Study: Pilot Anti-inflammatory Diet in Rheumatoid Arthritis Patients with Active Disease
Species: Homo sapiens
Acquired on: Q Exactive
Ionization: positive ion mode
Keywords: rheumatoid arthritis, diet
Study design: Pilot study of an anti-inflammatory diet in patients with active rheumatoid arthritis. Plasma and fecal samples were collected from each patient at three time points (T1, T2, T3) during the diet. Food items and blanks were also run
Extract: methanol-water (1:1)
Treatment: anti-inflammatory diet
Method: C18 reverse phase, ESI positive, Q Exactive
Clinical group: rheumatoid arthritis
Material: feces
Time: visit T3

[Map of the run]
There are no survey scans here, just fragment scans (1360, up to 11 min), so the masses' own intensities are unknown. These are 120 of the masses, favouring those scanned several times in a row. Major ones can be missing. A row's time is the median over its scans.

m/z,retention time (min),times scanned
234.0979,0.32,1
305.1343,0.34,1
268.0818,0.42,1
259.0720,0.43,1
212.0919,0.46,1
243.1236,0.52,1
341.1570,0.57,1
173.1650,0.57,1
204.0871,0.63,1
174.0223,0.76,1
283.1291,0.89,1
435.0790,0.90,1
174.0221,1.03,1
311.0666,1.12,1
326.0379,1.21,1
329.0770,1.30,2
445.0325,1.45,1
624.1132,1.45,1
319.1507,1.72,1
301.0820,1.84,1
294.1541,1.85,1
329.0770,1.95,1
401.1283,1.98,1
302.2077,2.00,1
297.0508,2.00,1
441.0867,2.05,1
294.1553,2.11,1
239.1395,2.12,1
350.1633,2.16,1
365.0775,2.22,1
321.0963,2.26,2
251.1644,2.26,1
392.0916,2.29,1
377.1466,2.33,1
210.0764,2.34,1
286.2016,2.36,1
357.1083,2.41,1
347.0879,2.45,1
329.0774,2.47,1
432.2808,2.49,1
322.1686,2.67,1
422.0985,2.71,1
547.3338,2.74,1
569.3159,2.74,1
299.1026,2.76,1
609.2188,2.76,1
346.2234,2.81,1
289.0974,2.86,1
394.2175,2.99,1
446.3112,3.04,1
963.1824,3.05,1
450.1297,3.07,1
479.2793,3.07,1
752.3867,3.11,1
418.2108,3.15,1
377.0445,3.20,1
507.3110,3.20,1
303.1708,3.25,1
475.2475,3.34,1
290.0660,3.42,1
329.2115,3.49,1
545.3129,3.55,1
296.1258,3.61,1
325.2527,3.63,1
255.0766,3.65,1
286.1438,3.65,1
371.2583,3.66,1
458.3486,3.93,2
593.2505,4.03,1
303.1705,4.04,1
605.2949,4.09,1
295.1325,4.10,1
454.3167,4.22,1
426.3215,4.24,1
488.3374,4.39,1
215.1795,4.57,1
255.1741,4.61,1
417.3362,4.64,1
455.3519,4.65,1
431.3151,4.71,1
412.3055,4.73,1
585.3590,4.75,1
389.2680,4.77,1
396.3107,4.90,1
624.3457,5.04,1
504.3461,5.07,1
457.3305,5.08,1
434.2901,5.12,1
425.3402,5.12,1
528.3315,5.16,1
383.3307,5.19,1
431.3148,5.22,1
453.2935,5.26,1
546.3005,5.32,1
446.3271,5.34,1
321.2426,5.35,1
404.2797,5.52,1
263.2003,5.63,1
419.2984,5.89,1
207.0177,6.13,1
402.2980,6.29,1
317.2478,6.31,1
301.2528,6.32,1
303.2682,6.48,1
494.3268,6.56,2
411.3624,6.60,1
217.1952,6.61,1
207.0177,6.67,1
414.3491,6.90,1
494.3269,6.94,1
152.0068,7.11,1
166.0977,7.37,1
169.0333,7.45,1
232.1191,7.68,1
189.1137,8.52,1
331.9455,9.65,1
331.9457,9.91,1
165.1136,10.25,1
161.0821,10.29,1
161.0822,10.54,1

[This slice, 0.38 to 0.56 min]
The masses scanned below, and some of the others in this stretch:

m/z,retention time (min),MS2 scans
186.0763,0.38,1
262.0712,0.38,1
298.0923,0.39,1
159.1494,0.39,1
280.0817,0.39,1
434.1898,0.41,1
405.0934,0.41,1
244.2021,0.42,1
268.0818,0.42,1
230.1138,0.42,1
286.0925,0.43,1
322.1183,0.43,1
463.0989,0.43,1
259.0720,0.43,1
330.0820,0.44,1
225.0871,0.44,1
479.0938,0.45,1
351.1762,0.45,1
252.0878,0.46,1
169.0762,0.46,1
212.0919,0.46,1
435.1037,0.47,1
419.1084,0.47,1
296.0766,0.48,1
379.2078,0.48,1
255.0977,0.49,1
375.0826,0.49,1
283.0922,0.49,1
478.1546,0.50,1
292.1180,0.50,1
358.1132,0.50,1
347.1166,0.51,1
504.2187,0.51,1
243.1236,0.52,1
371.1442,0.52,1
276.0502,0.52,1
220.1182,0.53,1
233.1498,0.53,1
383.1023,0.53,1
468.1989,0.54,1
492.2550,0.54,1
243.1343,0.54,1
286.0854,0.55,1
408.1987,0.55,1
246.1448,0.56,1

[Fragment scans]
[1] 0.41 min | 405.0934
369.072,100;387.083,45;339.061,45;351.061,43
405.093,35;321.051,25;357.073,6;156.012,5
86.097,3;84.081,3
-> Losses from the precursor: H2O to 387.083, 2 H2O to 369.072, 3 H2O to 351.061. Formula candidates: C18H17N2O9+ 0.69; C19H21N2O4S2+ 0.30. The first would be C18H16N2O9 as [M+H]+. If C18H17N2O9+: assigned ions: 387.083 C18H15N2O8+, 369.072 C18H13N2O7+, 357.073 C17H13N2O7+, 351.061 C18H11N2O6+, 339.061 C17H11N2O6+, 321.051 C17H9N2O5+.

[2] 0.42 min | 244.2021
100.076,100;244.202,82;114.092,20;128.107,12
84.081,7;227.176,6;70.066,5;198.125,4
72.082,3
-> Likely formula C12H25N3O2 ([M+H]+, ion C12H26N3O2+). Estimated probability 0.98. Likely class: Carboxylic acids and derivatives.
Peak formulas, by exact mass: 244.202: precursor; 227.176: C12H23N2O2+; 128.107: C7H14NO+; 114.092: C6H12NO+; 100.076: C5H10NO+; 84.081: C5H10N+; 70.066: C4H8N+
Ranked candidates for C12H25N3O2 [M+H]+: 17% CCC(=O)NCCCCNCCCNC(C)=O (in silico); 4% CCC(=O)NCCCNCCCCNC(C)=O (in silico); 79% other

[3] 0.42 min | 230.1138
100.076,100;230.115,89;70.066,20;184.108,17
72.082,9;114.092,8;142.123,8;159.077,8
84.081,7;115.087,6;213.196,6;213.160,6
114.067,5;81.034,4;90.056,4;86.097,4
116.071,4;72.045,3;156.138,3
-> Ion formula C9H16N3O4+; adduct and structure open. Estimated probability 0.92.
Peak formulas, by exact mass: 230.115: precursor; 184.108: C8H14N3O2+; 159.077: C6H11N2O3+; 142.123: C8H16NO+; 115.087: C5H11N2O+; 114.092: C6H12NO+; 114.067: C4H8N3O+; 100.076: C5H10NO+; 90.056: C3H8NO2+; 84.081: C5H10N+; 81.034: C5H5O+; 72.082: C4H10N+; 70.066: C4H8N+

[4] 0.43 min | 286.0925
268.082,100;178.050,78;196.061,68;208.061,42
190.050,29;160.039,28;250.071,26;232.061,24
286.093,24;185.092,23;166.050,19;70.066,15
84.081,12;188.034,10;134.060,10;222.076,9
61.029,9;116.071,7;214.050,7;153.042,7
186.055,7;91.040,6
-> Likely formula C12H15NO7 ([M+H]+, ion C12H16NO7+). Estimated probability 0.96.
Peak formulas, by exact mass: 286.093: precursor; 268.082: C12H14NO6+; 250.071: C12H12NO5+; 232.061: C12H10NO4+; 222.076: C11H12NO4+; 214.050: C12H8NO3+; 208.061: C10H10NO4+; 196.061: C9H10NO4+; 190.050: C10H8NO3+; 188.034: C10H6NO3+; 186.055: C11H8NO2+; 178.050: C9H8NO3+; 166.050: C8H8NO3+; 160.039: C9H6NO2+; 134.060: C8H8NO+; 116.071: C5H10NO2+; 91.040: C3H7O3+; 84.081: C5H10N+; 70.066: C4H8N+; 61.029: C2H5O2+

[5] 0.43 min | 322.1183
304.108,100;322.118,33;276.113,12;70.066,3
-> Likely formula C18H15N3O3 ([M+H]+, ion C18H16N3O3+). Estimated probability 0.87.
Peak formulas, by exact mass: 322.118: precursor; 304.108: C18H14N3O2+; 276.113: C17H14N3O+
Ranked candidates for C18H15N3O3 [M+H]+: 50% Brevianamide M, O=C1NC(O)c2nc3ccccc3c(=O)n2C1Cc1ccccc1; 5% O=C1C2=C(C3=NCCc4c[nH]c1c43)C1(C=CC(=O)C3OC31)CCN2 (in silico); 45% other

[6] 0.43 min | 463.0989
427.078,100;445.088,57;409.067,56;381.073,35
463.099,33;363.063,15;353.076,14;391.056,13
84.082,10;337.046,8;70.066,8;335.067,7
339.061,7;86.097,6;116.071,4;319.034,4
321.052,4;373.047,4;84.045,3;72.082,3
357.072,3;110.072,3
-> Losses from the precursor: H2O to 445.088, 2 H2O to 427.078, 3 H2O to 409.067. Formula candidates: C20H19N2O11+ 0.88. The first would be C20H18N2O11 as [M+H]+. If C20H19N2O11+: fragment formulas: 445.088 C20H17N2O10+, 427.078 C20H15N2O9+, 409.067 C20H13N2O8+, 391.056 C20H11N2O7+, 381.073 C19H13N2O7+, 363.063 C19H11N2O6+, 339.061 C17H11N2O6+, 337.046 C17H9N2O6+, 335.067 C18H11N2O5+, 321.052 C17H9N2O5+, 116.071 C5H10NO2+, 84.082 C5H10N+, 70.066 C4H8N+.

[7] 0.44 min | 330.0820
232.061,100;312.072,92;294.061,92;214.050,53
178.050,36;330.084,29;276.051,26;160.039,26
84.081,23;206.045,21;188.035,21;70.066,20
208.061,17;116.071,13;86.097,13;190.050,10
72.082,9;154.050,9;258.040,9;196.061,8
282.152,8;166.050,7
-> Ion formula C13H16NO9+; adduct and structure open. Estimated probability 1.00.
Peak formulas, by exact mass: 330.084: precursor; 312.072: C13H14NO8+; 294.061: C13H12NO7+; 276.051: C13H10NO6+; 258.040: C13H8NO5+; 232.061: C12H10NO4+; 214.050: C12H8NO3+; 208.061: C10H10NO4+; 206.045: C10H8NO4+; 196.061: C9H10NO4+; 190.050: C10H8NO3+; 188.035: C10H6NO3+; 178.050: C9H8NO3+; 166.050: C8H8NO3+; 160.039: C9H6NO2+; 154.050: C7H8NO3+; 116.071: C5H10NO2+; 86.097: C5H12N+; 84.081: C5H10N+; 72.082: C4H10N+; 70.066: C4H8N+

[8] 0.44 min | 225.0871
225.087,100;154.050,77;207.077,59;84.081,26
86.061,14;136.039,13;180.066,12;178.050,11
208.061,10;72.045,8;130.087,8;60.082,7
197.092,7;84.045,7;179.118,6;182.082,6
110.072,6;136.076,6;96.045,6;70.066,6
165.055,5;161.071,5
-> Likely formula C10H12N2O4 ([M+H]+, ion C10H13N2O4+). Estimated probability 0.97.
Peak formulas, by exact mass: 225.087: precursor; 208.061: C10H10NO4+; 207.077: C10H11N2O3+; 197.092: C9H13N2O3+; 182.082: C9H12NO3+; 180.066: C9H10NO3+; 178.050: C9H8NO3+; 165.055: C9H9O3+; 161.071: C9H9N2O+; 154.050: C7H8NO3+; 136.076: C8H10NO+; 136.039: C7H6NO2+; 96.045: C5H6NO+; 86.061: C4H8NO+; 84.081: C5H10N+; 84.045: C4H6NO+; 72.045: C3H6NO+; 70.066: C4H8N+
Ranked candidates for C10H12N2O4 [M+H]+: 42% 5-(3-aminopropanoylamino)-2-hydroxybenzoic acid, NCCC(=O)Nc1ccc(O)c(C(=O)O)c1; 10% 3-(3-aminopropanoylamino)-4-hydroxybenzoic acid, NCCC(=O)Nc1cc(C(=O)O)ccc1O; 48% other

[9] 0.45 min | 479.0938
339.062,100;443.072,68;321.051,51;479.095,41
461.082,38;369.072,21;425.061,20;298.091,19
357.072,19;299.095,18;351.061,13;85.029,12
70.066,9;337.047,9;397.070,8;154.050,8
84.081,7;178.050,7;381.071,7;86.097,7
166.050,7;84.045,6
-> Small ions: 154.050 C7H8NO3+, 86.097 C5H12N+, 85.029 C4H5O2+, 84.081 C5H10N+, 84.045 C4H6NO+, 70.066 C4H8N+. Formula candidates: C17H21N4NaO9P+ 0.30.

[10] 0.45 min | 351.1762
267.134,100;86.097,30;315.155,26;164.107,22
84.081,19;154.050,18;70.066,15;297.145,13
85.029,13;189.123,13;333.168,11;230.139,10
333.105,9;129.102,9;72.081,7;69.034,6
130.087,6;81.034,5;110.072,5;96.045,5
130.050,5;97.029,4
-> Likely formula C14H26N2O8 ([M+H]+, ion C14H27N2O8+). Estimated probability 0.97.
Peak formulas, by exact mass: 315.155: C14H23N2O6+; 297.145: C14H21N2O5+; 267.134: C13H19N2O4+; 230.139: C11H20NO4+; 189.123: C8H17N2O3+; 164.107: C10H14NO+; 154.050: C7H8NO3+; 130.087: C6H12NO2+; 130.050: C5H8NO3+; 129.102: C6H13N2O+; 97.029: C5H5O2+; 96.045: C5H6NO+; 86.097: C5H12N+; 85.029: C4H5O2+; 84.081: C5H10N+; 81.034: C5H5O+; 72.081: C4H10N+; 70.066: C4H8N+; 69.034: C4H5O+
Ranked candidates for C14H26N2O8 [M+H]+: 10% CC(C)CC(NCC(=O)C(O)C(O)C(O)CO)C(=O)NCC(=O)O (in silico); 3% CC(C)CC(NC(C=O)C(O)C(O)C(O)CO)C(=O)NCC(=O)O (in silico); 87% other

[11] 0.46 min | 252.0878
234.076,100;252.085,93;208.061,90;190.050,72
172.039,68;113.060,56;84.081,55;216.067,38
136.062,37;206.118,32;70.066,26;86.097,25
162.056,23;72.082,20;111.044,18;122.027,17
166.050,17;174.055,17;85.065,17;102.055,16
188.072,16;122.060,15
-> Losses from the precursor: 2 H2O to 216.067, CH2O2 + H2O to 188.072. Small ions: 136.062 C5H6N5+, 122.060 C7H8NO+, 113.060 C6H9O2+, 111.044 C6H7O2+, 102.055 C4H8NO2+, 85.065 C5H9O+, 84.081 C5H10N+, 72.082 C4H10N+, 70.066 C4H8N+. Often a marker: 136.062 (protonated adenine), 84.081 (lysine or pipecolate immonium), 70.066 (proline immonium); isomers are possible.

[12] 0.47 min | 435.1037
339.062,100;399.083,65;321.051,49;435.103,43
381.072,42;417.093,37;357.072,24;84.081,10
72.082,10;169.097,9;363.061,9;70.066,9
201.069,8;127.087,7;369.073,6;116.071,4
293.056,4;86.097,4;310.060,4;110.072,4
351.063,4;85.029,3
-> Ion C19H19N2O10+; neutral C19H18N2O10, RDBE 12; structure open.
Peak formulas, by exact mass: 435.103: precursor; 417.093: C19H17N2O9+; 399.083: C19H15N2O8+; 381.072: C19H13N2O7+; 369.073: C18H13N2O7+; 363.061: C19H11N2O6+; 357.072: C17H13N2O7+; 339.062: C17H11N2O6+; 321.051: C17H9N2O5+; 293.056: C16H9N2O4+; 201.069: C16H9+; 169.097: C8H13N2O2+; 127.087: C6H11N2O+; 116.071: C5H10NO2+; 86.097: C5H12N+; 84.081: C5H10N+; 72.082: C4H10N+; 70.066: C4H8N+

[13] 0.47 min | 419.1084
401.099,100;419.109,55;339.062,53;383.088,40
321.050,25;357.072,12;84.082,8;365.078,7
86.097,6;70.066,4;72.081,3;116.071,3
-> C19H19N2O9+ fits the precursor's mass; [M+H]+ of C19H18N2O9. Structure not assigned.
Peak formulas, by exact mass: 419.109: precursor; 401.099: C19H17N2O8+; 383.088: C19H15N2O7+; 365.078: C19H13N2O6+; 357.072: C17H13N2O7+; 339.062: C17H11N2O6+; 321.050: C17H9N2O5+; 86.097: C5H12N+; 84.082: C5H10N+

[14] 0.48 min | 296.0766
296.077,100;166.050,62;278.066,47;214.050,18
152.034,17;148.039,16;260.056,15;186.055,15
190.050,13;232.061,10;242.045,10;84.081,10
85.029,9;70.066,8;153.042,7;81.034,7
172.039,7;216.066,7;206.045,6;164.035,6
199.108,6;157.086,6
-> Ion formula C13H14NO7+; adduct and structure open. Estimated probability 0.99.
Peak formulas, by exact mass: 296.077: precursor; 278.066: C13H12NO6+; 260.056: C13H10NO5+; 242.045: C13H8NO4+; 232.061: C12H10NO4+; 216.066: C12H10NO3+; 214.050: C12H8NO3+; 206.045: C10H8NO4+; 190.050: C10H8NO3+; 186.055: C11H8NO2+; 172.039: C10H6NO2+; 166.050: C8H8NO3+; 164.035: C8H6NO3+; 153.042: C7H7NO3+•; 152.034: C7H6NO3+; 148.039: C8H6NO2+; 85.029: C4H5O2+; 84.081: C5H10N+; 81.034: C5H5O+; 70.066: C4H8N+

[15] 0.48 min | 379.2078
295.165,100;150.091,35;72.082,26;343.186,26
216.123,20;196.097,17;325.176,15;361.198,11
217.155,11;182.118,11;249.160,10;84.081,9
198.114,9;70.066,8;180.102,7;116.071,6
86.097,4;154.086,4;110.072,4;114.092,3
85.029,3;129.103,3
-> Likely formula C16H30N2O8 ([M+H]+, ion C16H31N2O8+). Estimated probability 0.98. Likely class: Carboxylic acids and derivatives.
Peak formulas, by exact mass: 361.198: C16H29N2O7+; 343.186: C16H27N2O6+; 325.176: C16H25N2O5+; 295.165: C15H23N2O4+; 249.160: C14H21N2O2+; 217.155: C10H21N2O3+; 216.123: C10H18NO4+; 198.114: C10H16NO3+; 196.097: C10H14NO3+; 182.118: C10H16NO2+; 180.102: C10H14NO2+; 150.091: C9H12NO+; 116.071: C5H10NO2+; 86.097: C5H12N+; 84.081: C5H10N+; 72.082: C4H10N+; 70.066: C4H8N+
Ranked candidates for C16H30N2O8 [M+H]+: 12% CC(C)C(NC(=O)C(NCC(=O)C(O)C(O)C(O)CO)C(C)C)C(=O)O (in silico); 4% CC(C)C(NC(=O)C(NCC1(O)OC(CO)C(O)C1O)C(C)C)C(=O)O (in silico); 84% other

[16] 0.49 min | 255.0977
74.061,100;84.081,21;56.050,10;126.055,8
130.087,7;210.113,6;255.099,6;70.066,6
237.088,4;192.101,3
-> Ion formula C11H15N2O5+; adduct and structure open. Estimated probability 1.00.
Peak formulas, by exact mass: 255.099: precursor; 130.087: C6H12NO2+; 126.055: C6H8NO2+; 84.081: C5H10N+; 74.061: C3H8NO+; 70.066: C4H8N+; 56.050: C3H6N+

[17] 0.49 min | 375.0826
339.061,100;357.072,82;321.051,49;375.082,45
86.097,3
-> Ion formula C17H15N2O8+; adduct and structure open. Estimated probability 0.94.
Peak formulas, by exact mass: 375.082: precursor; 357.072: C17H13N2O7+; 339.061: C17H11N2O6+; 321.051: C17H9N2O5+

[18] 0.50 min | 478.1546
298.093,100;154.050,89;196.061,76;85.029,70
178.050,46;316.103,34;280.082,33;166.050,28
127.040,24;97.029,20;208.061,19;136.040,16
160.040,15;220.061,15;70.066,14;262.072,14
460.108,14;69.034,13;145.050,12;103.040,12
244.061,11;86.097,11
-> Likely formula C19H27NO13 ([M+H]+, ion C19H28NO13+). Estimated probability 0.99.
Peak formulas, by exact mass: 316.103: C13H18NO8+; 298.093: C13H16NO7+; 280.082: C13H14NO6+; 262.072: C13H12NO5+; 244.061: C13H10NO4+; 220.061: C11H10NO4+; 208.061: C10H10NO4+; 196.061: C9H10NO4+; 178.050: C9H8NO3+; 166.050: C8H8NO3+; 160.040: C9H6NO2+; 154.050: C7H8NO3+; 145.050: C6H9O4+; 136.040: C7H6NO2+; 127.040: C6H7O3+; 103.040: C4H7O3+; 97.029: C5H5O2+; 86.097: C5H12N+; 85.029: C4H5O2+; 70.066: C4H8N+; 69.034: C4H5O+
Ranked candidates for C19H27NO13 [M+H]+: 7% O=C(O)c1ccc(O)c(NC2OC(CO)C(OC3OC(CO)C(O)C(O)C3O)C(O)C2O)c1 (in silico); 5% O=C(O)c1cc(NC2OC(CO)C(OC3OC(CO)C(O)C(O)C3O)C(O)C2O)ccc1O (in silico); 88% other

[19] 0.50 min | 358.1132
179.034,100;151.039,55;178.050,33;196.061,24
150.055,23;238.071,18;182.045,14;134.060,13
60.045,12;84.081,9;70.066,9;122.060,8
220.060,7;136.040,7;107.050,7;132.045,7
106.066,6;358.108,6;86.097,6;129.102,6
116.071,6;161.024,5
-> Ion formula C15H20NO9+; adduct and structure open. Estimated probability 1.00.
Peak formulas, by exact mass: 238.071: C11H12NO5+; 220.060: C11H10NO4+; 196.061: C9H10NO4+; 182.045: C8H8NO4+; 179.034: C9H7O4+; 178.050: C9H8NO3+; 161.024: C9H5O3+; 151.039: C8H7O3+; 150.055: C8H8NO2+; 136.040: C7H6NO2+; 134.060: C8H8NO+; 132.045: C8H6NO+; 122.060: C7H8NO+; 116.071: C5H10NO2+; 107.050: C7H7O+; 106.066: C7H8N+; 86.097: C5H12N+; 84.081: C5H10N+; 70.066: C4H8N+; 60.045: C2H6NO+

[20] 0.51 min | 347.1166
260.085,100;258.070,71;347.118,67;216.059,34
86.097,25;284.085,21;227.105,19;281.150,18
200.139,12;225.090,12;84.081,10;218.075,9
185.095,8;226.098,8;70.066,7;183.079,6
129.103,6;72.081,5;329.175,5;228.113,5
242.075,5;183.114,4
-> Small ions: 129.103 C6H13N2O+, 86.097 C5H12N+, 84.081 C5H10N+, 72.081 C4H10N+. Often a marker: 86.097 (leucine or isoleucine immonium); isomers are possible. Formula candidates: C16H19N4O3S+ 0.08.

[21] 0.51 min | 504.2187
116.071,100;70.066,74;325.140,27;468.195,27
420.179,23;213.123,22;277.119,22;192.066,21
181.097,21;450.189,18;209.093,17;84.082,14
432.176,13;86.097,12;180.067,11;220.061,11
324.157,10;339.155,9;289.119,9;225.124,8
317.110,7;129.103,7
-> Losses from the precursor: 3 H2O to 450.189, C6H12O6 to 324.157. Small ions: 129.103 C6H13N2O+, 116.071 C5H10NO2+, 86.097 C5H12N+, 84.082 C5H10N+, 70.066 C4H8N+. Often a marker: 70.066 (proline immonium); isomers are possible.

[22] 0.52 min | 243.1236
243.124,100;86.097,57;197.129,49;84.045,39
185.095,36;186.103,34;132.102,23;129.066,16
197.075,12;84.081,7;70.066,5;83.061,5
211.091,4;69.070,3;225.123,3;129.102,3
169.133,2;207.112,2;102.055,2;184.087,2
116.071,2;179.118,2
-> Small ions: 132.102 C6H14NO2+, 86.097 C5H12N+, 84.081 C5H10N+, 84.045 C4H6NO+, 83.061 C4H7N2+, 70.066 C4H8N+, 69.070 C5H9+. Often a marker: 86.097 (leucine or isoleucine immonium), 84.045 (glutamate or glutamine fragment); isomers are possible.

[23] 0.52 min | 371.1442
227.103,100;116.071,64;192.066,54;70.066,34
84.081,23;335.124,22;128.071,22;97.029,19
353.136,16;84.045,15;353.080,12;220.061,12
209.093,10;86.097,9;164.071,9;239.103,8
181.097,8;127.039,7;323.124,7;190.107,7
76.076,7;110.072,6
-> Ion formula C16H23N2O8+; adduct and structure open. Estimated probability 1.00. Likely class: Carboxylic acids and derivatives.
Peak formulas, by exact mass: 353.136: C16H21N2O7+; 335.124: C16H19N2O6+; 323.124: C15H19N2O6+; 239.103: C11H15N2O4+; 227.103: C10H15N2O4+; 220.061: C11H10NO4+; 209.093: C10H13N2O3+; 192.066: C10H10NO3+; 190.107: C8H16NO4+; 181.097: C9H13N2O2+; 164.071: C9H10NO2+; 128.071: C6H10NO2+; 127.039: C6H7O3+; 116.071: C5H10NO2+; 97.029: C5H5O2+; 86.097: C5H12N+; 84.081: C5H10N+; 84.045: C4H6NO+; 76.076: C3H10NO+; 70.066: C4H8N+

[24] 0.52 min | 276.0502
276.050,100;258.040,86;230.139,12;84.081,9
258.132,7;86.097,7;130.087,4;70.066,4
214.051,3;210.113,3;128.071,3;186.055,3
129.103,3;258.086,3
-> Ion formula probably C13H10NO6+. Estimated probability 0.80.
Peak formulas, by exact mass: 276.050: precursor; 258.040: C13H8NO5+; 214.051: C12H8NO3+
Ranked candidates for C13H9NO6 [M+H]+: 21% 1,3,5,6,7-pentahydroxy-10H-acridin-9-one, O=c1c2cc(O)c(O)c(O)c2[nH]c2cc(O)cc(O)c12; 16% 2,3,4,5,6-pentahydroxy-10H-acridin-9-one, O=c1c2ccc(O)c(O)c2[nH]c2c(O)c(O)c(O)cc12; 63% other

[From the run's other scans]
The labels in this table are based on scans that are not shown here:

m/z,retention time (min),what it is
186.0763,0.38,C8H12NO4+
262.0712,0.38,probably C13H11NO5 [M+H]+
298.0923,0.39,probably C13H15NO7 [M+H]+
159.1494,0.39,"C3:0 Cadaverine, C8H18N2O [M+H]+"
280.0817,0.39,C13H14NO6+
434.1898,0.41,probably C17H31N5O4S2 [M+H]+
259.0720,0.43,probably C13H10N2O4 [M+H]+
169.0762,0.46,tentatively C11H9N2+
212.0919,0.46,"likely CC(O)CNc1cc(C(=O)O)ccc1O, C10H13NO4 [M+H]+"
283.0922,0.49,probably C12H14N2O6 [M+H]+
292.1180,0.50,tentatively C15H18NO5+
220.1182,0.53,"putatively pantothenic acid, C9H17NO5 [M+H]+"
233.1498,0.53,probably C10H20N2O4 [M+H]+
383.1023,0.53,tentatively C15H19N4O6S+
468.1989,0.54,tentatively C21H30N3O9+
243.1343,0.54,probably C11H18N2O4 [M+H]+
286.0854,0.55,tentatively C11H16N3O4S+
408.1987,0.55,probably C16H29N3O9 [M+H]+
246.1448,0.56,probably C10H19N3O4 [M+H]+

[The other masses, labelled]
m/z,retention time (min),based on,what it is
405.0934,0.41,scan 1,unlabelled
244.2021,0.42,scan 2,probably C12H25N3O2 [M+H]+
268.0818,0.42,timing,probably [M+H-H2O]+ of the molecule that gives 286.0925 (C12H15NO7)
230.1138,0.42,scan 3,C9H16N3O4+
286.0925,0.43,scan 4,probably C12H15NO7 [M+H]+
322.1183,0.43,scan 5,probably C18H15N3O3 [M+H]+
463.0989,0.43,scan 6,unlabelled
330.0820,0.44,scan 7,C13H16NO9+
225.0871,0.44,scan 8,probably C10H12N2O4 [M+H]+
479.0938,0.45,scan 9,unlabelled
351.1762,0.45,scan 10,probably C14H26N2O8 [M+H]+
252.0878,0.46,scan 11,unlabelled
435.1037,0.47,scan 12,C19H19N2O10+
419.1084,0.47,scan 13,probably C19H18N2O9 [M+H]+
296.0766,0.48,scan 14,C13H14NO7+
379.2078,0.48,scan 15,probably C16H30N2O8 [M+H]+
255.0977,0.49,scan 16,C11H15N2O5+
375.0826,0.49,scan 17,C17H15N2O8+
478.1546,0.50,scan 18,probably C19H27NO13 [M+H]+
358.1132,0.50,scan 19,C15H20NO9+
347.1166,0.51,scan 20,unlabelled
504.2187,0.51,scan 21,unlabelled
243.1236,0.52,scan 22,unlabelled
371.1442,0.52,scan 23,C16H23N2O8+
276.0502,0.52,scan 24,tentatively C13H10NO6+
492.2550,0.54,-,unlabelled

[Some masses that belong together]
- At 0.43 min, 2 masses probably come from one molecule, C12H15NO7: 286.0925 [M+H]+ and 268.0818 [M+H-H2O]+.